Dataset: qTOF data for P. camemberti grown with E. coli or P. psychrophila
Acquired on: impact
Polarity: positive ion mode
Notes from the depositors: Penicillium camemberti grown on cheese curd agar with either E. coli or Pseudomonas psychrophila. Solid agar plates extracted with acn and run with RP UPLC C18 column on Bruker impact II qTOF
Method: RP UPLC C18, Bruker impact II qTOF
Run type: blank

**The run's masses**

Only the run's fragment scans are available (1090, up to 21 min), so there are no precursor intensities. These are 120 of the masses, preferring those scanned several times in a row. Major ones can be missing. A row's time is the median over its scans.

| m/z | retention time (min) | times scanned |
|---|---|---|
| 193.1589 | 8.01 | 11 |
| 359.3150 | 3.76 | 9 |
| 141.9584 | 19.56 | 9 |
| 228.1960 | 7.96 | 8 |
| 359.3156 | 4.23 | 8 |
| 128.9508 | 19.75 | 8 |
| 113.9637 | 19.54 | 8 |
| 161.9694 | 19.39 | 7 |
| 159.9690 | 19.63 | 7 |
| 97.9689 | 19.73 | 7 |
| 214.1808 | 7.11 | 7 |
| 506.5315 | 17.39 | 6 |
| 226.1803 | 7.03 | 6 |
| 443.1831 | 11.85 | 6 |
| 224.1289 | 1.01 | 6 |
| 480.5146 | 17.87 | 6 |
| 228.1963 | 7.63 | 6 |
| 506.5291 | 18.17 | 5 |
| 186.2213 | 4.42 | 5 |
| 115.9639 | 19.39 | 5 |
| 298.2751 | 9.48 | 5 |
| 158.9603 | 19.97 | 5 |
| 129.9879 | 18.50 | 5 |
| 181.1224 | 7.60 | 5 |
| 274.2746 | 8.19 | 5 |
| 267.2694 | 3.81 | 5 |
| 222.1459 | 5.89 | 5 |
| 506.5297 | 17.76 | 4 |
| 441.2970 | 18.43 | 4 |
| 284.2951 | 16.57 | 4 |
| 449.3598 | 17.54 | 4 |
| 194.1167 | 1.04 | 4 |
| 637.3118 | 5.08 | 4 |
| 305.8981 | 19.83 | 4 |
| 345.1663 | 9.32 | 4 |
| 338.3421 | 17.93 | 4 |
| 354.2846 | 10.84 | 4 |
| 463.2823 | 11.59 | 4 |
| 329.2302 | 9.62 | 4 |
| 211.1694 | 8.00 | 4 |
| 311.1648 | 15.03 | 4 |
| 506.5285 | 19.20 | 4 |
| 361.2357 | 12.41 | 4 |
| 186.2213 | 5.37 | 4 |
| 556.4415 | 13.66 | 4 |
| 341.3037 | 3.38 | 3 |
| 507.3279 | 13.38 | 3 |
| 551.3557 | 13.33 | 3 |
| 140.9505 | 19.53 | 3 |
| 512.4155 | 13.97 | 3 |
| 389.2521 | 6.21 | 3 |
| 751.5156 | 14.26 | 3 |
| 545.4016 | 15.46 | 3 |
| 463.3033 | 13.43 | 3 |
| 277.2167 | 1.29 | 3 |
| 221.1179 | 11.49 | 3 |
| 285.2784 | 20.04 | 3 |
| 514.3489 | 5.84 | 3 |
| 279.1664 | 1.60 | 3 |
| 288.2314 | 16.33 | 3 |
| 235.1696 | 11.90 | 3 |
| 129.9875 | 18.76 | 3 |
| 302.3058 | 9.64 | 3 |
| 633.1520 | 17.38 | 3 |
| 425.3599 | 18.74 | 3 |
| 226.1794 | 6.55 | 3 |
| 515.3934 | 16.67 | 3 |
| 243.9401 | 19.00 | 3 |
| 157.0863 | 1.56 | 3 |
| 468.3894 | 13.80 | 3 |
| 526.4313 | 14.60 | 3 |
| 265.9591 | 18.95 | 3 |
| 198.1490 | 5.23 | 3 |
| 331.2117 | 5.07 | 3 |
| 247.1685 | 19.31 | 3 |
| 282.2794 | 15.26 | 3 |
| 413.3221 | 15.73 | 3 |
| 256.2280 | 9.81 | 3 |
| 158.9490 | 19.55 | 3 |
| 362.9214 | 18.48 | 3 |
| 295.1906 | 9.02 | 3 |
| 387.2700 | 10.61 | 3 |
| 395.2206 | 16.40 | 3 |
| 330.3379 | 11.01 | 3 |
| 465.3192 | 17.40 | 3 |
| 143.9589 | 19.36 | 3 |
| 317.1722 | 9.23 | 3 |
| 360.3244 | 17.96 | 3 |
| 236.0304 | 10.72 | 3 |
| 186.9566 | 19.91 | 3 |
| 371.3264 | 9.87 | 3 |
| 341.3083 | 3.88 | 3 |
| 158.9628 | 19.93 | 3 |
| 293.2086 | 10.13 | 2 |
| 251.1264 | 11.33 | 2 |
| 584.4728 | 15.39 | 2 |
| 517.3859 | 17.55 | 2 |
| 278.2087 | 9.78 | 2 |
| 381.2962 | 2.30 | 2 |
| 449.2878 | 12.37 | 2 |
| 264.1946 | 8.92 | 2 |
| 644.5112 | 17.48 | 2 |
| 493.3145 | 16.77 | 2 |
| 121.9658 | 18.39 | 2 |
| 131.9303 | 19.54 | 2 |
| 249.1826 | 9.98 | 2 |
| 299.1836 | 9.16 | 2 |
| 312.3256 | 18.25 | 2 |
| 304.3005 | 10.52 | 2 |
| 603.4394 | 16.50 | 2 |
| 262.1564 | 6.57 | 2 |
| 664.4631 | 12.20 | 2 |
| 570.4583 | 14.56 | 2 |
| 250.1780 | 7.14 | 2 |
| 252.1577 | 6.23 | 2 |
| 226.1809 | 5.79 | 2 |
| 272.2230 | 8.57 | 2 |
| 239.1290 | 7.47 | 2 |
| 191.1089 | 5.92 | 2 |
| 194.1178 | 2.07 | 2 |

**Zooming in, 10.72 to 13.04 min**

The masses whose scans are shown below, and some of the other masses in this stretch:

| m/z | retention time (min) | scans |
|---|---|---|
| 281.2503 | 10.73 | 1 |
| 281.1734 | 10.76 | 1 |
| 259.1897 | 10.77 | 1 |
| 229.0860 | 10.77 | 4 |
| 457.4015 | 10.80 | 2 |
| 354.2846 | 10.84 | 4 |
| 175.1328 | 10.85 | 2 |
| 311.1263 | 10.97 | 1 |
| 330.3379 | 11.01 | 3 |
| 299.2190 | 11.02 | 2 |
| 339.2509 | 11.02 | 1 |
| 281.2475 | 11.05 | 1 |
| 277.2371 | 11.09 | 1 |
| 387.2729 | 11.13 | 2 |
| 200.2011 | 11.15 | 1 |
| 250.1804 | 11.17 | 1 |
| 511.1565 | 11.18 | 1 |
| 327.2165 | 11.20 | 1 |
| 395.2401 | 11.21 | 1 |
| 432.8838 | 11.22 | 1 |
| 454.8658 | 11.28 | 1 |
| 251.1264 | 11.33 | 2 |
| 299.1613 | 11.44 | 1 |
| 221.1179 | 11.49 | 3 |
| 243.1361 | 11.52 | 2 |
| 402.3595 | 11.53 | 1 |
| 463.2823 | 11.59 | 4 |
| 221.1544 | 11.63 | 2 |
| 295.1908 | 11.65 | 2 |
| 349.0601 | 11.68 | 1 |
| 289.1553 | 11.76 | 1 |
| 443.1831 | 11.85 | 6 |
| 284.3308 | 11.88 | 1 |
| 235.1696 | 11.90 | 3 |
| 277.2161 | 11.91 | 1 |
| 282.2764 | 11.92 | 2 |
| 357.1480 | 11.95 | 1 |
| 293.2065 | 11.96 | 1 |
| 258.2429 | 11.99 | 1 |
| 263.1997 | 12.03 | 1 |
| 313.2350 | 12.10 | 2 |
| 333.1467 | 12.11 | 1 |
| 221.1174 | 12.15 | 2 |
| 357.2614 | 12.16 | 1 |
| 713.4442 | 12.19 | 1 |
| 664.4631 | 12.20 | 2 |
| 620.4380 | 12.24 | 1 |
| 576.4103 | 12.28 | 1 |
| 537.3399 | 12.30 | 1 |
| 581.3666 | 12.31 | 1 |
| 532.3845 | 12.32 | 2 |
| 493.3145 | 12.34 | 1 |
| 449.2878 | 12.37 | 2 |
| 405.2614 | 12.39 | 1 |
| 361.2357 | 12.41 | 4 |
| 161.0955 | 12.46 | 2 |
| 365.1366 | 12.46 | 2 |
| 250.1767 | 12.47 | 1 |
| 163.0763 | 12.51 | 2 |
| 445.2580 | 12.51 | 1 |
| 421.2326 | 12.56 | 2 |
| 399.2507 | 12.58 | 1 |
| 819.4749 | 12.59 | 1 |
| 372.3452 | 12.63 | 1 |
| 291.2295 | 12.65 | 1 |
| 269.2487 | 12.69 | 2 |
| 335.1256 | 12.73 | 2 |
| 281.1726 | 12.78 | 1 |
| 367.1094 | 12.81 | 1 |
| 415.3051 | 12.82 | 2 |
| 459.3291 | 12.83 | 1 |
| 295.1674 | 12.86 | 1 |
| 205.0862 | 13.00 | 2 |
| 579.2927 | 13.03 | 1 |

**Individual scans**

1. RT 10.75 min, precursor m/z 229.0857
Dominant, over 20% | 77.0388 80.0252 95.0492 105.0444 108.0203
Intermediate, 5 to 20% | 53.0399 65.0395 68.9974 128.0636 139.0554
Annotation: Likely formula C14H12O3 ([M+H]+, ion C14H13O3+). (p = 0.97). Likely class: Benzene and substituted derivatives.
Assigned peaks: m/z 65.0395 C5H5+ (loss of C9H8O3); m/z 68.9974 C3HO2+ (loss of C11H12O); m/z 77.0388 C6H5+ (loss of C8H8O3); m/z 80.0252 C5H4O+•; m/z 95.0492 C6H7O+ (loss of C8H6O2); m/z 108.0203 C6H4O2+•
Chance of each structure for C14H12O3 [M+H]+: oxybenzone, COc1ccc(C(=O)c2ccccc2)c(O)c1, p=37%; none of these, p=63%

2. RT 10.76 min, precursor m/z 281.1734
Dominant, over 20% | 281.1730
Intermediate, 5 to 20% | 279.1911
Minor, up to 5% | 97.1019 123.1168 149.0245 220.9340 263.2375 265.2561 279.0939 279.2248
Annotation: Ion formula probably C14H26NaO4+. Another ion of the same compound would help confirm this.

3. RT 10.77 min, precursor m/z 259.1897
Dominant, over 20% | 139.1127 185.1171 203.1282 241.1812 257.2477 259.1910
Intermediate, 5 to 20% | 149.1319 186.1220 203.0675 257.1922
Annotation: Ion formula probably C14H27O4+.

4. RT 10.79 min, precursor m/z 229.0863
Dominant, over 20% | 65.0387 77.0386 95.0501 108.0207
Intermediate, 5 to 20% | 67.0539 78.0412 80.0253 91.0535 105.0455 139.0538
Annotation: Likely formula C14H12O3 ([M+H]+, ion C14H13O3+). (p = 0.96). Likely class: Benzene and substituted derivatives.
Assigned peaks: m/z 65.0387 C5H5+ (loss of C9H8O3); m/z 67.0539 C5H7+ (loss of C9H6O3); m/z 77.0386 C6H5+ (loss of C8H8O3); m/z 80.0253 C5H4O+•; m/z 91.0535 C7H7+ (loss of C7H6O3); m/z 95.0501 C6H7O+ (loss of C8H6O2); m/z 108.0207 C6H4O2+•; m/z 139.0538 C11H7+ (loss of C3H6O3)
Chance of each structure for C14H12O3 [M+H]+: oxybenzone, COc1ccc(C(=O)c2ccccc2)c(O)c1, p=37%; none of these, p=63%

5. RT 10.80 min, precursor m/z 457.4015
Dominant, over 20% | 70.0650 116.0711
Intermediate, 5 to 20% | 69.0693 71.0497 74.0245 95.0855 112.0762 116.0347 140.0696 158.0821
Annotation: Ion formula probably C26H53N2O4+. (p = 0.56).
Assigned peaks: m/z 69.0693 C5H9+; m/z 70.0650 C4H8N+; m/z 71.0497 C4H7O+; m/z 74.0245 C2H4NO2+; m/z 95.0855 C7H11+; m/z 112.0762 C6H10NO+; m/z 116.0347 C4H6NO3+; m/z 116.0711 C5H10NO2+; m/z 158.0821 C7H12NO3+

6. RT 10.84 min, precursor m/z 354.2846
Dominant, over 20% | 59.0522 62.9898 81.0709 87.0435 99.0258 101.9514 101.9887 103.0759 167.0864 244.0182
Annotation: Ion formula probably C17H40NO6+. The call may need more than this one scan. Much of the strong signal is not assigned to this ion.

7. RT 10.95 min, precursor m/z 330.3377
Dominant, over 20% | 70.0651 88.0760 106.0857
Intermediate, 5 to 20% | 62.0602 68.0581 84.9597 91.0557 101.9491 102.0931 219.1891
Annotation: Ion formula probably C20H44NO2+. (p = 0.81).
Assigned peaks: m/z 62.0602 C2H8NO+; m/z 70.0651 C4H8N+; m/z 88.0760 C4H10NO+; m/z 106.0857 C4H12NO2+
Chance of each structure: 2-[hexadecyl(2-hydroxyethyl)amino]ethanol, CCCCCCCCCCCCCCCCN(CCO)CCO as [M+H]+, p=29%; ethyl stearate, CCCCCCCCCCCCCCCCCC(=O)OCC as [M+NH4]+, p=3%; eicosanoate, CCCCCCCCCCCCCCCCCCCC(=O)O as [M+NH4]+, p=3%; none of these, p=65%

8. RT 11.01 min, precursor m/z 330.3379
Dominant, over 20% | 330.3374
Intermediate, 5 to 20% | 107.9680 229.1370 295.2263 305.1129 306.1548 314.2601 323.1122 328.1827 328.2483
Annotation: Ion formula probably C20H44NO2+. This scan alone may not settle the call.

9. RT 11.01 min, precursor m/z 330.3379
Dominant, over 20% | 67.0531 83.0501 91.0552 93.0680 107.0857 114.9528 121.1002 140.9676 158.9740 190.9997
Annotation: Ion formula probably C20H44NO2+. This scan alone may not settle the call. Much of the strong signal is not assigned to this ion.

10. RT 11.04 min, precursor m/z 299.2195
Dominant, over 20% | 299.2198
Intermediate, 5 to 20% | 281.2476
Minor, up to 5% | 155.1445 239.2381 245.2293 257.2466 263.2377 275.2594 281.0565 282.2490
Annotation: Ion formula probably C15H32NaO4+. Another ion of the same compound would help confirm this.

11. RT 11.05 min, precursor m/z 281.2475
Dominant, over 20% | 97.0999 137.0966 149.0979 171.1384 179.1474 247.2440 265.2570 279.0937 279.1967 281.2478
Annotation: Ion formula probably C18H33O2+. Much of the strong signal is not assigned to this ion.

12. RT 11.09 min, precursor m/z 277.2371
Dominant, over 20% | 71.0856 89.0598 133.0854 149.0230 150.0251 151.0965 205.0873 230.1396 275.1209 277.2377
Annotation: Ion formula probably C15H33O4+.

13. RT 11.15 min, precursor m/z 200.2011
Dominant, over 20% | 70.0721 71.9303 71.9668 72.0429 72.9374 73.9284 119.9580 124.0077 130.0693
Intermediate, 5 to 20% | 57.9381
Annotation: Ion formula probably C12H26NO+. Much of the strong signal is not assigned to this ion.

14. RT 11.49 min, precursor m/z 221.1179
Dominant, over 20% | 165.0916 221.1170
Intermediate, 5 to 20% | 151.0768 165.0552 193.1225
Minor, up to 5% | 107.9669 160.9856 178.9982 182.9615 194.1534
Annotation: Ion formula probably C13H17O3+. (p = 0.66).
Assigned peaks: m/z 165.0552 C9H9O3+ (loss of C4H8); m/z 165.0916 C10H13O2+ (loss of C3H4O); m/z 193.1225 C12H17O2+ (loss of CO); m/z 221.1170 C13H17O3+ precursor
Chance of each structure for C13H16O3 [M+H]+: (2-methoxy-4-prop-2-enylphenyl) propanoate, C=CCc1ccc(OC(=O)CC)c(OC)c1, p=20%; 4-(2,4,5-trimethyl-3,6-dioxocyclohexa-1,4-dien-1-yl)butanal, CC1=C(C)C(=O)C(CCCC=O)=C(C)C1=O, p=12%; 8-methoxy-4,4-dimethyl-2,3-dihydrochromene-6-carbaldehyde, COc1cc(C=O)cc2c1OCCC2(C)C, p=3%; none of these, p=65%

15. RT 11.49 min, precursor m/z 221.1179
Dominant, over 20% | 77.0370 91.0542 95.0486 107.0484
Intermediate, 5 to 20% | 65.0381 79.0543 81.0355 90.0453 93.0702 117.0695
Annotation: Ion formula C13H17O3+; adduct and structure open. (p = 0.98).
Assigned peaks: m/z 65.0381 C5H5+ (loss of C8H12O3); m/z 79.0543 C6H7+ (loss of C7H10O3); m/z 91.0542 C7H7+ (loss of C6H10O3); m/z 93.0702 C7H9+ (loss of C6H8O3); m/z 95.0486 C6H7O+ (loss of C7H10O2); m/z 107.0484 C7H7O+ (loss of C6H10O2); m/z 117.0695 C9H9+ (loss of C4H8O3)

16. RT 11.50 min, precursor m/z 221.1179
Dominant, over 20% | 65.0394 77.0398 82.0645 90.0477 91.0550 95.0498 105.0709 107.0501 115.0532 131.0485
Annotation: Ion formula C13H17O3+; adduct and structure open.

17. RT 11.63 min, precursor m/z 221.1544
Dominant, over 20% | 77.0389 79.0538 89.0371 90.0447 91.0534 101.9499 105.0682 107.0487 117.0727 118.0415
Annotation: Ion formula C14H21O2+; adduct and structure open.

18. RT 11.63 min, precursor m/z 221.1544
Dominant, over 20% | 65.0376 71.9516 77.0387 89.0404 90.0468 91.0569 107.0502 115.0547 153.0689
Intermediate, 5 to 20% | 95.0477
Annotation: Ion formula probably C14H21O2+. Much of the strong signal is not assigned to this ion.

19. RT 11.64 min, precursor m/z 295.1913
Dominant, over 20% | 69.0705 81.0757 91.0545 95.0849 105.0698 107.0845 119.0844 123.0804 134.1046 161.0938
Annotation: Ion formula C17H27O4+; adduct and structure open.

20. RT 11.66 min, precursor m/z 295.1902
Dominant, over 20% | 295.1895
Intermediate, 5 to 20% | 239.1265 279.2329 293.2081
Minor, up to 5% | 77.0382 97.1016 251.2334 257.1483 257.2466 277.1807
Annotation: Ion formula C17H27O4+; adduct and structure open. This scan alone may not settle the call.

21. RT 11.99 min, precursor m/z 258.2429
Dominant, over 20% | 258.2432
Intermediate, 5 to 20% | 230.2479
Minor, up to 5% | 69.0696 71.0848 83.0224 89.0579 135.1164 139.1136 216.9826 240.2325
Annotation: Ion formula probably C15H32NO2+.

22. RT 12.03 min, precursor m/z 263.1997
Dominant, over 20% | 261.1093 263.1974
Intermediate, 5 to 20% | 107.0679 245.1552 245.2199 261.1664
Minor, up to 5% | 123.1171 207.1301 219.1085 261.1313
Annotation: Ion formula probably C15H28NaO2+. Another ion of the same compound would help confirm this.

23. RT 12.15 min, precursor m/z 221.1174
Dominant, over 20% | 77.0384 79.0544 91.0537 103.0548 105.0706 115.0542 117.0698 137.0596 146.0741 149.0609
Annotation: Ion formula C13H17O3+; adduct and structure open. (p = 1.00).
Assigned peaks: m/z 77.0384 C6H5+ (loss of C7H12O3); m/z 79.0544 C6H7+ (loss of C7H10O3); m/z 91.0537 C7H7+ (loss of C6H10O3); m/z 103.0548 C8H7+ (loss of C5H10O3); m/z 105.0706 C8H9+ (loss of C5H8O3); m/z 115.0542 C9H7+ (loss of C4H10O3); m/z 117.0698 C9H9+ (loss of C4H8O3); m/z 137.0596 C8H9O2+ (loss of C5H8O)

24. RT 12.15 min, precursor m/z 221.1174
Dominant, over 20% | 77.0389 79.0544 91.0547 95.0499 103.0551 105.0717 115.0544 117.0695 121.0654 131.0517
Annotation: Ion formula C13H17O3+; adduct and structure open. (p = 0.98).
Assigned peaks: m/z 77.0389 C6H5+ (loss of C7H12O3); m/z 79.0544 C6H7+ (loss of C7H10O3); m/z 91.0547 C7H7+ (loss of C6H10O3); m/z 95.0499 C6H7O+ (loss of C7H10O2); m/z 103.0551 C8H7+ (loss of C5H10O3); m/z 115.0544 C9H7+ (loss of C4H10O3); m/z 117.0695 C9H9+ (loss of C4H8O3); m/z 121.0654 C8H9O+ (loss of C5H8O2)

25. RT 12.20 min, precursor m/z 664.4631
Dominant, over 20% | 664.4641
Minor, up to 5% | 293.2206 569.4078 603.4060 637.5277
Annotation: Ion formula C34H66NO11+; adduct and structure open. This scan alone may not settle the call.

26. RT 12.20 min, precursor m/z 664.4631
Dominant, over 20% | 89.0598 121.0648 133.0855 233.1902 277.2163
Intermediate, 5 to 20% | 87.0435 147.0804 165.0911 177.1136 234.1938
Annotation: Likely formula C34H62O11 ([M+NH4]+, ion C34H66NO11+). (p = 0.95).
Assigned peaks: m/z 87.0435 C4H7O2+; m/z 89.0598 C4H9O2+; m/z 121.0648 C8H9O+; m/z 133.0855 C6H13O3+; m/z 147.0804 C10H11O+; m/z 165.0911 C10H13O2+; m/z 233.1902 C16H25O+; m/z 277.2163 C18H29O2+
Chance of each structure for C34H62O11 [M+NH4]+: Oxtoxynol-10, CC(C)(C)CC(C)(C)c1ccc(OCCOCCOCCOCCOCCOCCOCCOCCOCCOCCO)cc1, p=48%; CCCCCCCCc1ccc(OCCOCCOCCOCCOCCOCCOCCOCCOCCOCCO)cc1, p=10%; none of these, p=42%

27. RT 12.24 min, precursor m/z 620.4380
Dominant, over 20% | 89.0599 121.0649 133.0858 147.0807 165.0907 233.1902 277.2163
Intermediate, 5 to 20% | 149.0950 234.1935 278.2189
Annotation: Ion formula probably C32H62NO10+. This scan alone may not settle the call. (p = 0.76).
Assigned peaks: m/z 89.0599 C4H9O2+; m/z 121.0649 C8H9O+; m/z 133.0858 C6H13O3+; m/z 147.0807 C10H11O+; m/z 165.0907 C10H13O2+; m/z 233.1902 C16H25O+; m/z 277.2163 C18H29O2+
Chance of each structure for C32H58O10 [M+NH4]+: CCCCCCCCc1ccc(OCCOCCOCCOCCOCCOCCOCCOCCOCCO)cc1, p=29%; CC(C)CCCCCc1ccc(OCCOCCOCCOCCOCCOCCOCCOCCOCCO)cc1, p=8%; none of these, p=63%

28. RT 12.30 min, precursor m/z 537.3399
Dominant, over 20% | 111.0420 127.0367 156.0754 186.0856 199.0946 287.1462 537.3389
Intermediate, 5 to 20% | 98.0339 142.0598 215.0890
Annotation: Likely CC(C)(C)CC(C)(C)c1ccc(OCCOCCOCCOCCOCCOCCOCCO)cc1 (C28H50O8, [M+Na]+). (p = 0.71).
Assigned peaks: m/z 111.0420 C4H8NaO2+; m/z 127.0367 C4H8NaO3+; m/z 199.0946 C8H16NaO4+; m/z 215.0890 C8H16NaO5+; m/z 287.1462 C12H24NaO6+; m/z 537.3389 C28H50NaO8+ precursor
Chance of each structure for C28H50O8 [M+Na]+: CC(C)(C)CC(C)(C)c1ccc(OCCOCCOCCOCCOCCOCCOCCO)cc1, p=71%; none of these, p=29%

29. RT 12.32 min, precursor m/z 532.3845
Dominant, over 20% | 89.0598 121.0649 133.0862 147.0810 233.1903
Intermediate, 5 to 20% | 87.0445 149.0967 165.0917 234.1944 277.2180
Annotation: Comes out with scan 28, and together they fit one molecule, C28H50O8, as [M+Na]+ there and [M+NH4]+ here. Likely CC(C)(C)CC(C)(C)c1ccc(OCCOCCOCCOCCOCCOCCOCCO)cc1 (C28H50O8, [M+NH4]+). (p = 0.74). Likely class: Benzene and substituted derivatives.
Assigned peaks: m/z 87.0445 C4H7O2+; m/z 121.0649 C8H9O+; m/z 147.0810 C10H11O+; m/z 149.0967 C10H13O+; m/z 165.0917 C10H13O2+; m/z 233.1903 C16H25O+ (*CCOc1ccc(C(C)(C)CC(C)(C)C)cc1)
Chance of each structure for C28H50O8 [M+NH4]+: CC(C)(C)CC(C)(C)c1ccc(OCCOCCOCCOCCOCCOCCOCCO)cc1, p=74%; none of these, p=26%

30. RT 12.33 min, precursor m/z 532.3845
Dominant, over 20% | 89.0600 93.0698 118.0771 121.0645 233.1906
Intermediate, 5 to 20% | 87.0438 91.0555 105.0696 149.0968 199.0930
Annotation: Elutes with scan 28, and the two masses fit one molecule, C28H50O8, as [M+Na]+ there and [M+NH4]+ here. The ion is then C28H54NO8+.
Assigned peaks: m/z 87.0438 C4H7O2+; m/z 93.0698 C7H9+; m/z 105.0696 C8H9+; m/z 118.0771 C9H10+•; m/z 121.0645 C8H9O+; m/z 149.0968 C10H13O+; m/z 233.1906 C16H25O+
Chance of each structure for C28H50O8 [M+NH4]+: CC(C)(C)CC(C)(C)c1ccc(OCCOCCOCCOCCOCCOCCOCCO)cc1, p=29%; none of these, p=71%

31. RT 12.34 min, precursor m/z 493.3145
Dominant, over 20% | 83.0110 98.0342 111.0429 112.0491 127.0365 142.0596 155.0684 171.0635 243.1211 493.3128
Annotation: [M+Na]+ of C26H46O7; best candidate, uncertain: CC(C)(C)CC(C)(C)c1ccc(OCCOCCOCCOCCOCCOCCO)cc1. (p = 0.63).
Assigned peaks: m/z 83.0110 C2H4NaO2+; m/z 127.0365 C4H8NaO3+; m/z 155.0684 C6H12NaO3+; m/z 171.0635 C6H12NaO4+; m/z 243.1211 C10H20NaO5+; m/z 493.3128 C26H46NaO7+ precursor
Chance of each structure for C26H46O7 [M+Na]+: CC(C)(C)CC(C)(C)c1ccc(OCCOCCOCCOCCOCCOCCO)cc1, p=63%; none of these, p=37%

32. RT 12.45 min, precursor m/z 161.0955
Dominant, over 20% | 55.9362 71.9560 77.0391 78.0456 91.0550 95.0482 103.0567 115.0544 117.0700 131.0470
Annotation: Ion formula probably C11H13O+. Much of the strong signal is not assigned to this ion.

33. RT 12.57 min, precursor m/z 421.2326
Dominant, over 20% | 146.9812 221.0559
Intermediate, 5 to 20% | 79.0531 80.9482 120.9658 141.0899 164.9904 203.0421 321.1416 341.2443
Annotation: [M+Na]+ of C18H39O7P; best candidate, uncertain: Tri(butoxyethyl)phosphate, CCCCOCCOP(=O)(OCCOCCCC)OCCOCCCC. (p = 0.62). Likely class: Organic phosphoric acids and derivatives.
Assigned peaks: m/z 146.9812 C2H5NaO4P+; m/z 221.0559 C6H15NaO5P+; m/z 341.2443 C16H38O5P+ (loss of C2HNaO2)
Chance of each structure for C18H39O7P [M+Na]+: Tri(butoxyethyl)phosphate, CCCCOCCOP(=O)(OCCOCCCC)OCCOCCCC, p=68%; none of these, p=32%

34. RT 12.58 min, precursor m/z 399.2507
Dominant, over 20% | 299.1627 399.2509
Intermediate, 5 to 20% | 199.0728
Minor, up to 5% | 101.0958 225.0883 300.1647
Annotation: Elutes with scan 33, and together they fit one molecule, C18H39O7P, as [M+Na]+ there and [M+H]+ here. Tentatively Tri(butoxyethyl)phosphate, CCCCOCCOP(=O)(OCCOCCCC)OCCOCCCC or a related isomer (C18H39O7P, [M+H]+). (p = 0.54). Likely class: Organic phosphoric acids and derivatives.
Assigned peaks: m/z 101.0958 C6H13O+; m/z 199.0728 C6H16O5P+; m/z 299.1627 C12H28O6P+ (loss of C6H12O); m/z 399.2509 C18H40O7P+ precursor
Chance of each structure for C18H39O7P [M+H]+: Tri(butoxyethyl)phosphate, CCCCOCCOP(=O)(OCCOCCCC)OCCOCCCC, p=44%; tris[1-(2-methylpropoxy)ethyl] phosphate, CC(C)COC(C)OP(=O)(OC(C)OCC(C)C)OC(C)OCC(C)C, p=6%; none of these, p=50%

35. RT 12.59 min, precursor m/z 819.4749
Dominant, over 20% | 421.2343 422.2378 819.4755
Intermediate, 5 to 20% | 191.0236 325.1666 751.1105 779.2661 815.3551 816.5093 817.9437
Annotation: Elutes with scan 33, and together they fit one molecule, C18H39O7P, as [M+Na]+ there and [2M+Na]+ here. [2M+Na]+ of C18H39O7P; best candidate, uncertain: Tri(butoxyethyl)phosphate, CCCCOCCOP(=O)(OCCOCCCC)OCCOCCCC. Another ion of the same compound would help confirm this. (p = 0.58).
Assigned peaks: m/z 325.1666 C12H32NaO4P2+; m/z 819.4755 C36H78NaO14P2+ precursor

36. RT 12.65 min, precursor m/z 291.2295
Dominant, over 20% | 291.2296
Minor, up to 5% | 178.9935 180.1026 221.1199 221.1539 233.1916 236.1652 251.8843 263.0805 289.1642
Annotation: Ion formula probably C17H32NaO2+. Another ion of the same compound would help confirm this.

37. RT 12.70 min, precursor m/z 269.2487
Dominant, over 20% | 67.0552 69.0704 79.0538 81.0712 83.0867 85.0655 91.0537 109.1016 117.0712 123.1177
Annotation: Ion formula probably C17H33O2+. (p = 0.85).
Assigned peaks: m/z 67.0552 C5H7+; m/z 69.0704 C5H9+; m/z 79.0538 C6H7+; m/z 85.0655 C5H9O+ (loss of C12H24O); m/z 91.0537 C7H7+; m/z 109.1016 C8H13+ (loss of C9H20O2); m/z 123.1177 C9H15+ (loss of C8H18O2)

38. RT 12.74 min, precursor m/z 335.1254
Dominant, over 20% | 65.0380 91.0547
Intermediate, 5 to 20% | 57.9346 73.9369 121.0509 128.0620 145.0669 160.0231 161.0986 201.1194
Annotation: Tentatively Benzyl butyl phthalate, CCCCOC(=O)c1ccccc1C(=O)OCc1ccccc1 or a related isomer (C19H20O4, [M+Na]+). (p = 0.56).
Assigned peaks: m/z 65.0380 C5H5+; m/z 91.0547 C7H7+; m/z 128.0620 C10H8+•

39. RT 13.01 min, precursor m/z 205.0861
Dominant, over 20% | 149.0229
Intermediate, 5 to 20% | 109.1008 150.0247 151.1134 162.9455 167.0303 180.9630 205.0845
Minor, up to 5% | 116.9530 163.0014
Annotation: Ion formula probably C12H13O3+. (p = 0.66).
Assigned peaks: m/z 149.0229 C8H5O3+ (loss of C4H8); m/z 205.0845 C12H13O3+ precursor
Chance of each structure for C12H14O4 [M+H-H2O]+: Diethyl phthalate, CCOC(=O)c1ccccc1C(=O)OCC, p=17%; none of these, p=83%

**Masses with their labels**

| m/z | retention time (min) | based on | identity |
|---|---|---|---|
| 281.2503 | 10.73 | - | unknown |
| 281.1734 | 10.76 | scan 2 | tentatively C14H26NaO4+ |
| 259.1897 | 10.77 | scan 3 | tentatively C14H27O4+ |
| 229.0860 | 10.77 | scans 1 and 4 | probably C14H12O3 [M+H]+ |
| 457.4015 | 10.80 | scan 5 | tentatively C26H53N2O4+ |
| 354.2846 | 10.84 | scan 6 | tentatively C17H40NO6+ (the spectrum may be mixed) |
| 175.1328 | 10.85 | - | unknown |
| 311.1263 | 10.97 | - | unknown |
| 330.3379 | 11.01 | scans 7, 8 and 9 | tentatively C20H44NO2+ |
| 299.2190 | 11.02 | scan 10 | tentatively C15H32NaO4+ |
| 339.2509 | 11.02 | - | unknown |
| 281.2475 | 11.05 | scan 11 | tentatively C18H33O2+ (the spectrum may be mixed) |
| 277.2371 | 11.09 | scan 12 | tentatively C15H33O4+ |
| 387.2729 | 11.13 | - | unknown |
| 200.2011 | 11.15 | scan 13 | tentatively C12H26NO+ (the spectrum may be mixed) |
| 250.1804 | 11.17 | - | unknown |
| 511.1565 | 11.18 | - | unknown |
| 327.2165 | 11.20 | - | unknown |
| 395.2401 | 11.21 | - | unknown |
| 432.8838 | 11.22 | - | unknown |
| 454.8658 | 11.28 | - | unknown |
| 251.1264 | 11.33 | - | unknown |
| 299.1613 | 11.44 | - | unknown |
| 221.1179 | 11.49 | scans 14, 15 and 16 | tentatively C13H17O3+ |
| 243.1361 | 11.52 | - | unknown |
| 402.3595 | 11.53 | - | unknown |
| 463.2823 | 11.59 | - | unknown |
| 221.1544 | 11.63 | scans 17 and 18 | probably C14H21O2+ |
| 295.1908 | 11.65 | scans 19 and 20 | probably C17H27O4+ |
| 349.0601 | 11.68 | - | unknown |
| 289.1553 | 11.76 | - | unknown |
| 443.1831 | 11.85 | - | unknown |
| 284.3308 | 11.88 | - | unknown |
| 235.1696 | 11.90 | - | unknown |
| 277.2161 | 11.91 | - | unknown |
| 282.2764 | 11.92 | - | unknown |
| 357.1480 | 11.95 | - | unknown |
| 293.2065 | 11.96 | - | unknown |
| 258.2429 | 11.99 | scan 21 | tentatively C15H32NO2+ |
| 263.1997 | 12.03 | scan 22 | tentatively C15H28NaO2+ |
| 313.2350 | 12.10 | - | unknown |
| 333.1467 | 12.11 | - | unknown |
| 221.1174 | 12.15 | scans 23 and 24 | C13H17O3+ |
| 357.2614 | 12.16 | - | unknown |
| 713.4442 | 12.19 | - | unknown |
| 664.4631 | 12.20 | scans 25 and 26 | probably C34H62O11 [M+NH4]+ |
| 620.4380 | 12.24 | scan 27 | tentatively C32H62NO10+ |
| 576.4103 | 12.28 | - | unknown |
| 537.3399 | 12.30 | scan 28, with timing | probably [M+Na]+ of the molecule that gives 532.3845 (C28H50O8), usually a lab contaminant |
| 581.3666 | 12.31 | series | likely a PEG-type polymer or detergent, one of a series with steps of C2H4O |
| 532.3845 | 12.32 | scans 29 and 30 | likely CC(C)(C)CC(C)(C)c1ccc(OCCOCCOCCOCCOCCOCCOCCO)cc1, C28H50O8 [M+NH4]+, usually a lab contaminant |
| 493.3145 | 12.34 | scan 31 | tentatively CC(C)(C)CC(C)(C)c1ccc(OCCOCCOCCOCCOCCOCCO)cc1, C26H46O7 [M+Na]+, usually a lab contaminant |
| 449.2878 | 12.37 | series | likely a PEG-type polymer or detergent, one of a series with steps of C2H4O |
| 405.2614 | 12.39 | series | likely a PEG-type polymer or detergent, one of a series with steps of C2H4O |
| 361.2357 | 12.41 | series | likely a PEG-type polymer or detergent, one of a series with steps of C2H4O |
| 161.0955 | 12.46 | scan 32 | tentatively C11H13O+ (the spectrum may be mixed) |
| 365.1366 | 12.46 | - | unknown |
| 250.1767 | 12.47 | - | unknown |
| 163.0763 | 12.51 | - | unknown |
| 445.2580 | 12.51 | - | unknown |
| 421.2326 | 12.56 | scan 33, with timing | probably [M+Na]+ of the molecule that gives 399.2507 (tentatively Tri(butoxyethyl)phosphate or an isomer), usually a lab contaminant |
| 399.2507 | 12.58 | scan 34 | tentatively Tri(butoxyethyl)phosphate or an isomer, C18H39O7P [M+H]+, usually a lab contaminant |
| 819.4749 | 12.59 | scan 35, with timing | probably [2M+Na]+ of the molecule that gives 399.2507 (tentatively Tri(butoxyethyl)phosphate or an isomer), usually a lab contaminant |
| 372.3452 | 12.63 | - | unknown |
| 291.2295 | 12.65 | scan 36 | tentatively C17H32NaO2+ |
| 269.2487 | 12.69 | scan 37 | tentatively C17H33O2+ |
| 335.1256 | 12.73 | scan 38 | tentatively Benzyl butyl phthalate or an isomer, C19H20O4 [M+Na]+, usually a lab contaminant |
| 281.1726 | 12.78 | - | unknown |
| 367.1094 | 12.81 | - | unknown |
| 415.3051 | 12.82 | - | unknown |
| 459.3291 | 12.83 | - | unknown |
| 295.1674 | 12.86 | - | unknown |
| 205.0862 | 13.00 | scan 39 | tentatively C12H13O3+ |
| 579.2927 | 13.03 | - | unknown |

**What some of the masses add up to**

- At 12.32 min, 2 masses probably come from one molecule, likely CC(C)(C)CC(C)(C)c1ccc(OCCOCCOCCOCCOCCOCCOCCO)cc1 (C28H50O8), usually a lab contaminant: 532.3845 [M+NH4]+ and 537.3399 [M+Na]+.
- At 12.58 min, 3 masses probably come from one molecule, tentatively Tri(butoxyethyl)phosphate or an isomer (C18H39O7P), usually a lab contaminant: 399.2507 [M+H]+, 421.2326 [M+Na]+ and 819.4749 [2M+Na]+.